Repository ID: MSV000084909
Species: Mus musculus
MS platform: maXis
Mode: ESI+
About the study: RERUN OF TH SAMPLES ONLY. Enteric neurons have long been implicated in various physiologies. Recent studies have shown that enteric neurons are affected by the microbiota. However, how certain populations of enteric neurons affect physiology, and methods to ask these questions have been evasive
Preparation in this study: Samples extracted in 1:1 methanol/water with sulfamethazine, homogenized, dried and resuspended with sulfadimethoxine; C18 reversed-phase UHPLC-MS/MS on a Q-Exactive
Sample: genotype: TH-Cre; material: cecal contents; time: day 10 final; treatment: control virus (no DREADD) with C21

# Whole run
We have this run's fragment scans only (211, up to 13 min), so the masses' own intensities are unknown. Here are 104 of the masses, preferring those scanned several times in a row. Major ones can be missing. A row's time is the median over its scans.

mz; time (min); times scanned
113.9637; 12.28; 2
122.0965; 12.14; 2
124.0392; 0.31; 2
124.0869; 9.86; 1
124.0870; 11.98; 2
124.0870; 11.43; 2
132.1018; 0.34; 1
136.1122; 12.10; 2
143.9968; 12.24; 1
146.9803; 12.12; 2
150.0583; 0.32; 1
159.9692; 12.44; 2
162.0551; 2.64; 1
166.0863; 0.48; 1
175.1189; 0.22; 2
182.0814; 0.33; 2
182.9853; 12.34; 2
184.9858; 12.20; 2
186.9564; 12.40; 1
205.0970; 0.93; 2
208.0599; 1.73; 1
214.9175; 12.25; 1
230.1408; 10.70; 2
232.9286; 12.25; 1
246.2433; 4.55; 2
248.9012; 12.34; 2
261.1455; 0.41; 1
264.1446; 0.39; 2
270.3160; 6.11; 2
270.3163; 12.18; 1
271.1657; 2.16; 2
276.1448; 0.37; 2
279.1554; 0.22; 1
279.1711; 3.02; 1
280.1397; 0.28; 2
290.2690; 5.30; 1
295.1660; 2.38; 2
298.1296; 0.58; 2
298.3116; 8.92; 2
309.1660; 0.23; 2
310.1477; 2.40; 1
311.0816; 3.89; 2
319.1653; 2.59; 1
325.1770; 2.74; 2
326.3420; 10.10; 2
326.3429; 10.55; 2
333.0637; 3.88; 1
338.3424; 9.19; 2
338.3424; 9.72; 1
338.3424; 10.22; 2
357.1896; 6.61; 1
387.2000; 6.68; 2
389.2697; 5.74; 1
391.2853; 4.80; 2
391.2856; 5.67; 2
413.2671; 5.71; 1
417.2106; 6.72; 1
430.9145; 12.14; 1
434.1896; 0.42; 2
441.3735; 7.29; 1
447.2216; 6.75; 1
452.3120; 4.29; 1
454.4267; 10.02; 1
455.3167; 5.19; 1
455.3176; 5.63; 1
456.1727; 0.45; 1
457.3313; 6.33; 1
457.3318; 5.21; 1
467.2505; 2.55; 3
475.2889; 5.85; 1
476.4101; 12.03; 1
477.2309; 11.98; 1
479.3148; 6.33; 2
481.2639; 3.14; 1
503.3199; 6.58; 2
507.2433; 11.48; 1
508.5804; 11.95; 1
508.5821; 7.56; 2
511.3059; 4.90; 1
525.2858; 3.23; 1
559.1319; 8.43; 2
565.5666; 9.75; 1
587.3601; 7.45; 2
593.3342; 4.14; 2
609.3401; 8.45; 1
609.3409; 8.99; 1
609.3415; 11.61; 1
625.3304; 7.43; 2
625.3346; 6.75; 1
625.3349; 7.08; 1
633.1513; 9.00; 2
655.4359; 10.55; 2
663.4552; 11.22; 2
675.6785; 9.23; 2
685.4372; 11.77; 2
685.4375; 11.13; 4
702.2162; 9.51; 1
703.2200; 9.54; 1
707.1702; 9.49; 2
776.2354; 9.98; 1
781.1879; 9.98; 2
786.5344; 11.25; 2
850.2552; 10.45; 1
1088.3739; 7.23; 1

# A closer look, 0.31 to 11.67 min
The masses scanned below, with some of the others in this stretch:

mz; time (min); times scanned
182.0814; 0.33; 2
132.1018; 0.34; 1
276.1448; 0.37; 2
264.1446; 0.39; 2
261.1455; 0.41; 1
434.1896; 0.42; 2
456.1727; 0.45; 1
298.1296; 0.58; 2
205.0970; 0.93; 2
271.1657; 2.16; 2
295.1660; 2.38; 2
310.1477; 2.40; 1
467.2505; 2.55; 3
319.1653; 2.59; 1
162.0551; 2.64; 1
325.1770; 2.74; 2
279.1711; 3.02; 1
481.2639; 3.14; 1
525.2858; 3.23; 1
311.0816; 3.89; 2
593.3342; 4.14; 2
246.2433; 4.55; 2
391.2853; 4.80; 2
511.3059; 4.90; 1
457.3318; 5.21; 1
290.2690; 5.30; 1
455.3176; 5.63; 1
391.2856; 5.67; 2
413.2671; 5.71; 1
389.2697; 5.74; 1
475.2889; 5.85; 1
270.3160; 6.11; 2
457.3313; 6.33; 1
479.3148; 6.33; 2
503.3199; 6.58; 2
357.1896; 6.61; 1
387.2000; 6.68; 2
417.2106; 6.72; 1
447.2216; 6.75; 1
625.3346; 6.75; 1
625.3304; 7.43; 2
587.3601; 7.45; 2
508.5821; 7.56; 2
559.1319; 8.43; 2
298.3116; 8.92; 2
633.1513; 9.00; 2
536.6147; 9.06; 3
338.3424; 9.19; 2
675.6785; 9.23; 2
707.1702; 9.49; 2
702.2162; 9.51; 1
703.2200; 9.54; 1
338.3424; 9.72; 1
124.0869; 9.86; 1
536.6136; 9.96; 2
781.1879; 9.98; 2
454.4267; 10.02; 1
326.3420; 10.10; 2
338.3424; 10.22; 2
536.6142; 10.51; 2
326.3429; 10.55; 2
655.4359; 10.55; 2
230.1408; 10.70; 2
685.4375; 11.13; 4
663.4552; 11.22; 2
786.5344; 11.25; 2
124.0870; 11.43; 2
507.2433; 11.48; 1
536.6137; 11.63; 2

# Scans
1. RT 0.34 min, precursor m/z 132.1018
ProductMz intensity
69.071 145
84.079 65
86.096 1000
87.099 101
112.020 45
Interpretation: [M+H]+ of C6H13NO2; probably Isoleucine, CCC(C)C(N)C(=O)O or a near isomer. Confidence 0.82.
Assigned peaks: 69.071 = C5H9+ (loss of CH5NO2); 86.096 = C5H12N+ (loss of CH2O2)

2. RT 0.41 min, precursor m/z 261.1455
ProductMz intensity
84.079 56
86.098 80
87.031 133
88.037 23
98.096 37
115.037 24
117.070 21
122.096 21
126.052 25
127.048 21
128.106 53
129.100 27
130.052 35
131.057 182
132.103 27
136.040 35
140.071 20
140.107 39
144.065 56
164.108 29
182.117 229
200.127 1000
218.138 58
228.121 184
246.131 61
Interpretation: Ion formula probably C11H21N2O5+. Confidence 0.86.
Assigned peaks: 128.106 = C7H14NO+; 144.065 = C6H10NO3+; 182.117 = C10H16NO2+ (loss of CH5NO3); 200.127 = C10H18NO3+ (loss of CH3NO2); 218.138 = C10H20NO4+ (loss of HNCO)

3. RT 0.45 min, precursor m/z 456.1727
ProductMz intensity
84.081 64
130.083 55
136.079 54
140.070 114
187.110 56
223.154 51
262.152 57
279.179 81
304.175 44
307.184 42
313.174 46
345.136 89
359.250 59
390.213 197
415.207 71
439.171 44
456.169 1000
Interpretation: Ion C17H31N5NaO4S2+, likely [M+Na]+ of C17H31N5O4S2; structure open. Another ion of the same compound would help confirm this. Confidence 0.78.
Assigned peaks: 84.081 = C5H10N+; 136.079 = C5H14NOS+; 140.070 = C7H10NO2+; 262.152 = C12H21N3NaO2+; 279.179 = C12H24N4NaO2+; 313.174 = C14H30N2NaS2+; 456.169 = C17H31N5NaO4S2+ precursor

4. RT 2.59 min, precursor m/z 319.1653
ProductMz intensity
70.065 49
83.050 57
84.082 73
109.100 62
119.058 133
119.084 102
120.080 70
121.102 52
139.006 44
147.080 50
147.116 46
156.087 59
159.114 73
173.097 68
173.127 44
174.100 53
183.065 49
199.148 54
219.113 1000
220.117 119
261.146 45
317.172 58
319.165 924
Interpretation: Ion formula probably C17H23N2O4+. This scan alone may not settle the call. Confidence 0.74.
Assigned peaks: 70.065 = C4H8N+; 83.050 = C5H7O+; 120.080 = C8H10N+; 121.102 = C9H13+; 147.080 = C10H11O+; 147.116 = C11H15+; 173.097 = C12H13O+; 183.065 = C9H11O4+; 199.148 = C15H19+; 219.113 = C12H15N2O2+; 319.165 = C17H23N2O4+ precursor

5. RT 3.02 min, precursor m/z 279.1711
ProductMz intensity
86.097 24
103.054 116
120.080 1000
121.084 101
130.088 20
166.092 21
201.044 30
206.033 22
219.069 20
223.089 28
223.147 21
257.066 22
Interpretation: Ion C15H23N2O3+, likely [M+H]+ of C15H22N2O3; structure open. Confidence 0.93. Likely class: Carboxylic acids and derivatives. This scan alone may not settle the call.
Assigned peaks: 103.054 = C8H7+; 120.080 = C8H10N+
Structure candidates for C15H22N2O3 [M+H]+, most likely first: 11% H-Phe-Leu-OH, CC(C)CC(NC(=O)C(N)Cc1ccccc1)C(=O)O; 4% H-Ile-Phe, CCC(C)C(N)C(=O)NC(Cc1ccccc1)C(=O)O; 4% Phenylalanylisoleucine, CCC(C)C(NC(=O)C(N)Cc1ccccc1)C(=O)O; 81% none of these

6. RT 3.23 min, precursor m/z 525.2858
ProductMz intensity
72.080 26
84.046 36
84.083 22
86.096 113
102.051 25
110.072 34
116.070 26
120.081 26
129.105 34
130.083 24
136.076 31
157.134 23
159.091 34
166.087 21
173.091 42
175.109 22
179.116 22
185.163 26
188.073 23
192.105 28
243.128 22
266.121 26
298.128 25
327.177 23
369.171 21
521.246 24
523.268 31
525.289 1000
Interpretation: Small ions: 159.091 C10H11N2+, 157.134 C8H17N2O+, 136.076 C8H10NO+, 120.081 C8H10N+, 116.070 C5H10NO2+, 86.096 C5H12N+. Commonly read as 159.091 (tryptophan immonium), 136.076 (tyrosine immonium), 120.081 (phenylalanine immonium), though other structures fit. Formula: undetermined. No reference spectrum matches.

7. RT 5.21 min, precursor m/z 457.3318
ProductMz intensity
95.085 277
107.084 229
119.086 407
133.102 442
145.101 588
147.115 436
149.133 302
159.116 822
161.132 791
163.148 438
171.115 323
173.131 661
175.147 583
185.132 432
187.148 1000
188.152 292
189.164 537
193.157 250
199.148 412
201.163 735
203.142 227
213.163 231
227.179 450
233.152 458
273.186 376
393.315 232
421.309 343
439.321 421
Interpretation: Ion C29H45O4+, likely [M+H]+ of C29H44O4; structure open. Confidence 0.82.
Assigned peaks: 95.085 = C7H11+; 119.086 = C9H11+; 145.101 = C11H13+; 149.133 = C11H17+; 159.116 = C12H15+; 161.132 = C12H17+; 163.148 = C12H19+; 173.131 = C13H17+; 175.147 = C13H19+; 185.132 = C14H17+; 187.148 = C14H19+; 189.164 = C14H21+; 199.148 = C15H19+; 201.163 = C15H21+; 203.142 = C14H19O+; 213.163 = C16H21+; 227.179 = C17H23+; 233.152 = C15H21O2+; 393.315 = C28H41O+ (loss of CH2O2 + H2O); 421.309 = C29H41O2+ (loss of 2 H2O); 439.321 = C29H43O3+ (loss of H2O)
Structure candidates for C29H44O4 [M+H]+, most likely first: 12% 30-Norhederagenin, C=C1CCC2(C(=O)O)CCC3(C)C(=CCC4C5(C)CCC(O)C(C)(CO)C5CCC43C)C2C1; 4% CC1CCCC2(C(=O)O)CCC3(C)C(=CCC4C5(C)CC(O)C(=O)C(C)(C)C5CCC43C)C12; 84% none of these

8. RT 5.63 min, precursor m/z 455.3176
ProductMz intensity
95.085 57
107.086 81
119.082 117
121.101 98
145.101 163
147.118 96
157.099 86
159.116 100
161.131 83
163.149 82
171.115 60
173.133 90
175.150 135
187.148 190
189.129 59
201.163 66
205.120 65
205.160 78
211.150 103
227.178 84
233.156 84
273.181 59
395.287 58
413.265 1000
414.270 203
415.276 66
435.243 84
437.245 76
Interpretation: Ion formula probably C29H43O4+. This scan alone may not settle the call.

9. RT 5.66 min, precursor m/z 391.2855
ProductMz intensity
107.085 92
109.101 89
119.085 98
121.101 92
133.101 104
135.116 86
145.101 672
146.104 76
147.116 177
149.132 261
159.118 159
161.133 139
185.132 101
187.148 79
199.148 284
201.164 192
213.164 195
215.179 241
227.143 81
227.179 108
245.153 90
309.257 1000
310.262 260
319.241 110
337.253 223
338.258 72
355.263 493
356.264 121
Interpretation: [M+H]+ of 12-Ketolithocholic acid (C24H38O4); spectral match. CC(CCC(=O)O)C1CCC2C3CCC4CC(O)CCC4(C)C3CC(=O)C12C.
Assigned peaks: 107.085 = C8H11+; 109.101 = C8H13+; 119.085 = C9H11+; 121.101 = C9H13+; 133.101 = C10H13+; 135.116 = C10H15+; 145.101 = C11H13+; 147.116 = C11H15+; 149.132 = C11H17+; 161.133 = C12H17+; 185.132 = C14H17+; 187.148 = C14H19+; 199.148 = C15H19+; 201.164 = C15H21+; 213.164 = C16H21+; 215.179 = C16H23+; 227.179 = C17H23+; 245.153 = C16H21O2+; 309.257 = C23H33+; 319.241 = C24H31+; 337.253 = C24H33O+ (loss of 3 H2O); 355.263 = C24H35O2+ (loss of 2 H2O)

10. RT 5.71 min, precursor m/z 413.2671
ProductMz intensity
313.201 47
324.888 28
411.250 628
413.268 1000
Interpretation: Appears at about the same time as scan 9, and together they fit one molecule, C24H38O4, as [M+H]+ there and [M+Na]+ here. The ion is then C24H38NaO4+.

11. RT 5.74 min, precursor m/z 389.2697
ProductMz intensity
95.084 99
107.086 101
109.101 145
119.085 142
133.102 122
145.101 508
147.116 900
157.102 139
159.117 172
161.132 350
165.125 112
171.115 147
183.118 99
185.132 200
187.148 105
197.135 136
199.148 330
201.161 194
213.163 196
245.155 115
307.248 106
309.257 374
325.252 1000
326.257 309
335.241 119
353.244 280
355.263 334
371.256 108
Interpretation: [M+H]+ of C24H36O4; best candidate, uncertain: 3,12-Diketocholanic acid, CC(CCC(=O)O)C1CCC2C3CCC4CC(=O)CCC4(C)C3CC(=O)C12C. Confidence 0.65.
Assigned peaks: 107.086 = C8H11+; 109.101 = C8H13+; 119.085 = C9H11+; 133.102 = C10H13+; 145.101 = C11H13+; 147.116 = C11H15+; 159.117 = C12H15+; 161.132 = C12H17+; 185.132 = C14H17+; 187.148 = C14H19+; 199.148 = C15H19+; 213.163 = C16H21+; 309.257 = C23H33+ (loss of CH4O4); 325.252 = C23H33O+ (loss of CH2O2 + H2O)
Structure candidates for C24H36O4 [M+H]+, most likely first: 65% 3,12-Diketocholanic acid, CC(CCC(=O)O)C1CCC2C3CCC4CC(=O)CCC4(C)C3CC(=O)C12C; 3% 7,12-Dioxo-5beta-cholan-24-oic acid, CC(CCC(=O)O)C1CCC2C3C(=O)CC4CCCCC4(C)C3CC(=O)C12C; 32% none of these

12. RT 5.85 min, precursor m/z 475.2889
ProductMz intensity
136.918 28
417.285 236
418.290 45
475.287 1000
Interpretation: [M+Na]+ of C22H44O9; best candidate, uncertain: CCCCCCCCOCCOCCOCCOCCOCCOCCOCC(=O)O. This scan alone may not settle the call. Confidence 0.57.
Assigned peaks: 417.285 = C22H41O7+; 475.287 = C22H44NaO9+ precursor
Structure candidates for C22H44O9 [M+Na]+, most likely first: 57% CCCCCCCCOCCOCCOCCOCCOCCOCCOCC(=O)O; 43% none of these

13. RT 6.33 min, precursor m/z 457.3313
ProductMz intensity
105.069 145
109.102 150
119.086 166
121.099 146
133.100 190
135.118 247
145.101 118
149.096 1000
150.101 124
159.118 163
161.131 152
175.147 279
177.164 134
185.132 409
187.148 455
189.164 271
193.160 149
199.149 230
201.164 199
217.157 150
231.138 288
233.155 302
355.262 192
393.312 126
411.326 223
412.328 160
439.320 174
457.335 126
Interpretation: Ion C29H45O4+, likely [M+H]+ of C29H44O4; structure open. Confidence 0.84.
Assigned peaks: 105.069 = C8H9+; 109.102 = C8H13+; 133.100 = C10H13+; 145.101 = C11H13+; 149.096 = C10H13O+; 161.131 = C12H17+; 175.147 = C13H19+; 177.164 = C13H21+; 185.132 = C14H17+; 187.148 = C14H19+; 189.164 = C14H21+; 201.164 = C15H21+; 217.157 = C15H21O+; 231.138 = C15H19O2+; 355.262 = C24H35O2+; 411.326 = C28H43O2+ (loss of CH2O2); 439.320 = C29H43O3+ (loss of H2O); 457.335 = C29H45O4+ precursor
Structure candidates for C29H44O4 [M+H]+, most likely first: 11% 30-Norhederagenin, C=C1CCC2(C(=O)O)CCC3(C)C(=CCC4C5(C)CCC(O)C(C)(CO)C5CCC43C)C2C1; 4% CC(C)=CCCC1=C2C(CC3(C)C2CC(O)C2C4(C)CCC(O)C(C)C4CCC23C)OC1=O; 85% none of these

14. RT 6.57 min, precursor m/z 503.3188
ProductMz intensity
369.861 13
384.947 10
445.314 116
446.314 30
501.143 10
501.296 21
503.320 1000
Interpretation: Ion C24H48NaO9+, likely [M+Na]+ of C24H48O9; structure open. This scan alone may not settle the call. Confidence 0.74.
Structure candidates for C24H48O9 [M+Na]+, most likely first: 33% CCCCCCCCCCOCCOCCOCCOCCOCCOCCOCC(=O)O; 67% none of these

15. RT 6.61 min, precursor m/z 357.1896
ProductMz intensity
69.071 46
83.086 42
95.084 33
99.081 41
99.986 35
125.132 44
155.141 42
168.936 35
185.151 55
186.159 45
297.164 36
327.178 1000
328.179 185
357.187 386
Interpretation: Mass differences fit CH2O to 327.178. Tentative formulas, best first: C22H29O2S+ 0.08. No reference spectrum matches.

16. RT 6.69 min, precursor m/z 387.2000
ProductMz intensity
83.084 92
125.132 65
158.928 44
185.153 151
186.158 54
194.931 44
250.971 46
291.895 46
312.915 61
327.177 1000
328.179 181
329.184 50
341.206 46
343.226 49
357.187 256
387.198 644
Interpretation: Mass differences fit CH2O to 357.187, C2H4O2 to 327.177. Small ions: 125.132 C9H17+. Formula: undetermined. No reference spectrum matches.

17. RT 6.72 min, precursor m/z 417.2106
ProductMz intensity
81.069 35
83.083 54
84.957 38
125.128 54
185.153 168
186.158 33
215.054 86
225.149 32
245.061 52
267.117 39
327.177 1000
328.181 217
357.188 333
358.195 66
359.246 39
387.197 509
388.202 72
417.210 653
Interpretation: Mass differences fit C2H4O2 to 357.188. Tentative formulas, best first: C24H33O4S+ 0.14. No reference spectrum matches.

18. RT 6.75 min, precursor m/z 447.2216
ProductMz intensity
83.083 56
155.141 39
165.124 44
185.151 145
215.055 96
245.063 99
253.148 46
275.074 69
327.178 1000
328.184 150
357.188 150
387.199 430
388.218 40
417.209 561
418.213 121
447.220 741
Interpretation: Mass differences fit CH2O to 417.209, C2H4O2 to 387.199. Formula: undetermined. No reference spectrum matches.

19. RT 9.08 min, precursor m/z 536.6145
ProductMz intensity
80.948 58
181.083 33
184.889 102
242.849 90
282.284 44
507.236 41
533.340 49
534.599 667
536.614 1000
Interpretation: Reads as inorganic or metal-containing ion. Confidence 0.65.

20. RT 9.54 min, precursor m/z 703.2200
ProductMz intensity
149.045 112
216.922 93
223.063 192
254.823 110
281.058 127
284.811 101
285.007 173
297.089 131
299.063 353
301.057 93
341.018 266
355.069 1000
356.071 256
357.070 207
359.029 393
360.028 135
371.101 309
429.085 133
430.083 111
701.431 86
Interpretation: Reads as siloxane background ion. Confidence 0.95.

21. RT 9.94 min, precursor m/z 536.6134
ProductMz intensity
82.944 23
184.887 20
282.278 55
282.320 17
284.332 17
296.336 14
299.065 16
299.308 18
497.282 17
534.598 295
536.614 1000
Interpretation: Ion formula probably C37H78N+.

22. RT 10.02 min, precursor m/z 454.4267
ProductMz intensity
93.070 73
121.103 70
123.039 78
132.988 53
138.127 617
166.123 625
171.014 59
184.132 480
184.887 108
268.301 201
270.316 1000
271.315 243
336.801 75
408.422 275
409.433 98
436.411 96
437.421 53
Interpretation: Small ions: 138.127 C9H16N+, 93.070 C7H9+. Formula: undetermined. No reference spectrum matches.

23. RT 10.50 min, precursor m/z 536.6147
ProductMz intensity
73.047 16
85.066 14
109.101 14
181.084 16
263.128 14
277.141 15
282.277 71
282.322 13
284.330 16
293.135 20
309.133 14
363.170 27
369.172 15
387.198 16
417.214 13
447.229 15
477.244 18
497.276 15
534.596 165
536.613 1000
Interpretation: Ion formula probably C37H78N+. This scan alone may not settle the call.

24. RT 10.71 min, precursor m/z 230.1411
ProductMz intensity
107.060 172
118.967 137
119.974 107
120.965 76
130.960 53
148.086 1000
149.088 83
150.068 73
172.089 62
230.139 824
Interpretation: Ion formula probably C12H16N5+. Confidence 0.59.
Assigned peaks: 107.060 = C6H7N2+; 148.086 = C8H10N3+ (loss of C4H6N2); 230.139 = C12H16N5+ precursor

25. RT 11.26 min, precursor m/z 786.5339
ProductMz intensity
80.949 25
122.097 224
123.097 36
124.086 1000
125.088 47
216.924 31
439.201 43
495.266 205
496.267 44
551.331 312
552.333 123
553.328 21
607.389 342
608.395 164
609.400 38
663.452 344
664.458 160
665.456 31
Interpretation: Small ions: 124.086 C6H10N3+, 122.097 C8H12N+. Formula: undetermined. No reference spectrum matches.

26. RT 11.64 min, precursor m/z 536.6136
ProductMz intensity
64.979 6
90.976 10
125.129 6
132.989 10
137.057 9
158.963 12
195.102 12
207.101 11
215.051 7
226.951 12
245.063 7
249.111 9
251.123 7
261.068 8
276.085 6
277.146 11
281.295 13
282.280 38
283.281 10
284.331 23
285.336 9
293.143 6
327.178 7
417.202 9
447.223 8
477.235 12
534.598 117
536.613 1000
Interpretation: Ion formula probably C37H78N+.

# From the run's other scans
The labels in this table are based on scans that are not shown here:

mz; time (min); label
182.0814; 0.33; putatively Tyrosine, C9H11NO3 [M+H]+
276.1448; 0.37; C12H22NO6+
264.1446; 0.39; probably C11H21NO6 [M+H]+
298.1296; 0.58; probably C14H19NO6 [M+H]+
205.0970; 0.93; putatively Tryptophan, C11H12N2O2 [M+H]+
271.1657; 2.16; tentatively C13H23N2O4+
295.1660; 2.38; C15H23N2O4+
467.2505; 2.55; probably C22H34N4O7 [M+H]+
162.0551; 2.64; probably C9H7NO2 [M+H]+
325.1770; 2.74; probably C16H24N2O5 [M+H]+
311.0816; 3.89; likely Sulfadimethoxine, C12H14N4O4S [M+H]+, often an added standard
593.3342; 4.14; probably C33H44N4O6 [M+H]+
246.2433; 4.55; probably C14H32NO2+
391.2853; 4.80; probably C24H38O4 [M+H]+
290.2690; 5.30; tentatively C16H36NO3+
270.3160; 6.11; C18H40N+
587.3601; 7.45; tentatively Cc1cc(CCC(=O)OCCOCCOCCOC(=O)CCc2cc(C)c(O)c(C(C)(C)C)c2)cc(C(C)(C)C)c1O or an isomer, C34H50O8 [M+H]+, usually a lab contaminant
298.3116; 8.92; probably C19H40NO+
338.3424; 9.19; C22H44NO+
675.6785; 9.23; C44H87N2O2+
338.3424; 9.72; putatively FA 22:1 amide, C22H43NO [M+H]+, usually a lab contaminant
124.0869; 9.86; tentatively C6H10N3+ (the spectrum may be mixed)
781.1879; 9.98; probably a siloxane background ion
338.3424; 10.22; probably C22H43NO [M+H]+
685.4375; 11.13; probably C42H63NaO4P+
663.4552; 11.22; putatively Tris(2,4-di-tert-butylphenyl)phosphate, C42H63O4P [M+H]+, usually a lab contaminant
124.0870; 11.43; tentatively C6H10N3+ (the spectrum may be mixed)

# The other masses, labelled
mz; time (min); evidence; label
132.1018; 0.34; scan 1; likely Isoleucine or an isomer, C6H13NO2 [M+H]+
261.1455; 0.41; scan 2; tentatively C11H21N2O5+
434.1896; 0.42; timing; probably [M+H]+ of the molecule that gives 456.1727 (C17H31N5O4S2)
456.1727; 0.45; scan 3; probably C17H31N5O4S2 [M+Na]+
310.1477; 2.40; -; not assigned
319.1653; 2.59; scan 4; tentatively C17H23N2O4+
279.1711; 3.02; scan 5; probably C15H22N2O3 [M+H]+
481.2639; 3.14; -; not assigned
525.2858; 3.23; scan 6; not assigned
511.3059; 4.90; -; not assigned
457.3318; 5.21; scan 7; probably C29H44O4 [M+H]+
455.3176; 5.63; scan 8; tentatively C29H43O4+
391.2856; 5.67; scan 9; putatively 12-Ketolithocholic acid, C24H38O4 [M+H]+
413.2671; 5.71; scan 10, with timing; probably [M+Na]+ of the molecule that gives 391.2856 (putatively 12-Ketolithocholic acid)
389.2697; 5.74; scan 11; tentatively 3,12-Diketocholanic acid, C24H36O4 [M+H]+
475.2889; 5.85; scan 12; tentatively CCCCCCCCOCCOCCOCCOCCOCCOCCOCC(=O)O, C22H44O9 [M+Na]+, usually a lab contaminant
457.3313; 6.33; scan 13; probably C29H44O4 [M+H]+
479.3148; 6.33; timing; probably [M+Na]+ of the molecule that gives 457.3313 (C29H44O4)
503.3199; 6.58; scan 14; probably C24H48O9 [M+Na]+
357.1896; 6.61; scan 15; not assigned
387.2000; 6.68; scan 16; not assigned
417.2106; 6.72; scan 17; not assigned
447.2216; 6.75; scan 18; not assigned
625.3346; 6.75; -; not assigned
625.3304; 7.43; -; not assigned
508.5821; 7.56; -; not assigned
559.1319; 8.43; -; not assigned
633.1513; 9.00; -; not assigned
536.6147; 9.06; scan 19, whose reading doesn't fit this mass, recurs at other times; not assigned (perhaps background, or a peak's tail)
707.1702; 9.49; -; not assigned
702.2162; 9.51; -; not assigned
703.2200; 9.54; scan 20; probably a siloxane background ion
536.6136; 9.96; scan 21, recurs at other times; tentatively C37H78N+ (perhaps background, or a peak's tail)
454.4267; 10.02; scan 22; not assigned
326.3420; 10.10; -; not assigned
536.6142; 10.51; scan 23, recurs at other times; tentatively C37H78N+ (perhaps background, or a peak's tail)
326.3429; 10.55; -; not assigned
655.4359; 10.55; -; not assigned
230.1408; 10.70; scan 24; tentatively C12H16N5+
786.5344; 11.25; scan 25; not assigned
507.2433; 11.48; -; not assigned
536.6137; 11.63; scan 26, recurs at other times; tentatively C37H78N+ (perhaps background, or a peak's tail)

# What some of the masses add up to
- At 0.45 min, 2 masses probably come from one molecule, C17H31N5O4S2: 456.1727 [M+Na]+ and 434.1896 [M+H]+.
- At 5.67 min, 2 masses probably come from one molecule, putatively 12-Ketolithocholic acid (C24H38O4): 391.2856 [M+H]+ and 413.2671 [M+Na]+.
- At 6.33 min, 2 masses probably come from one molecule, C29H44O4: 457.3313 [M+H]+ and 479.3148 [M+Na]+.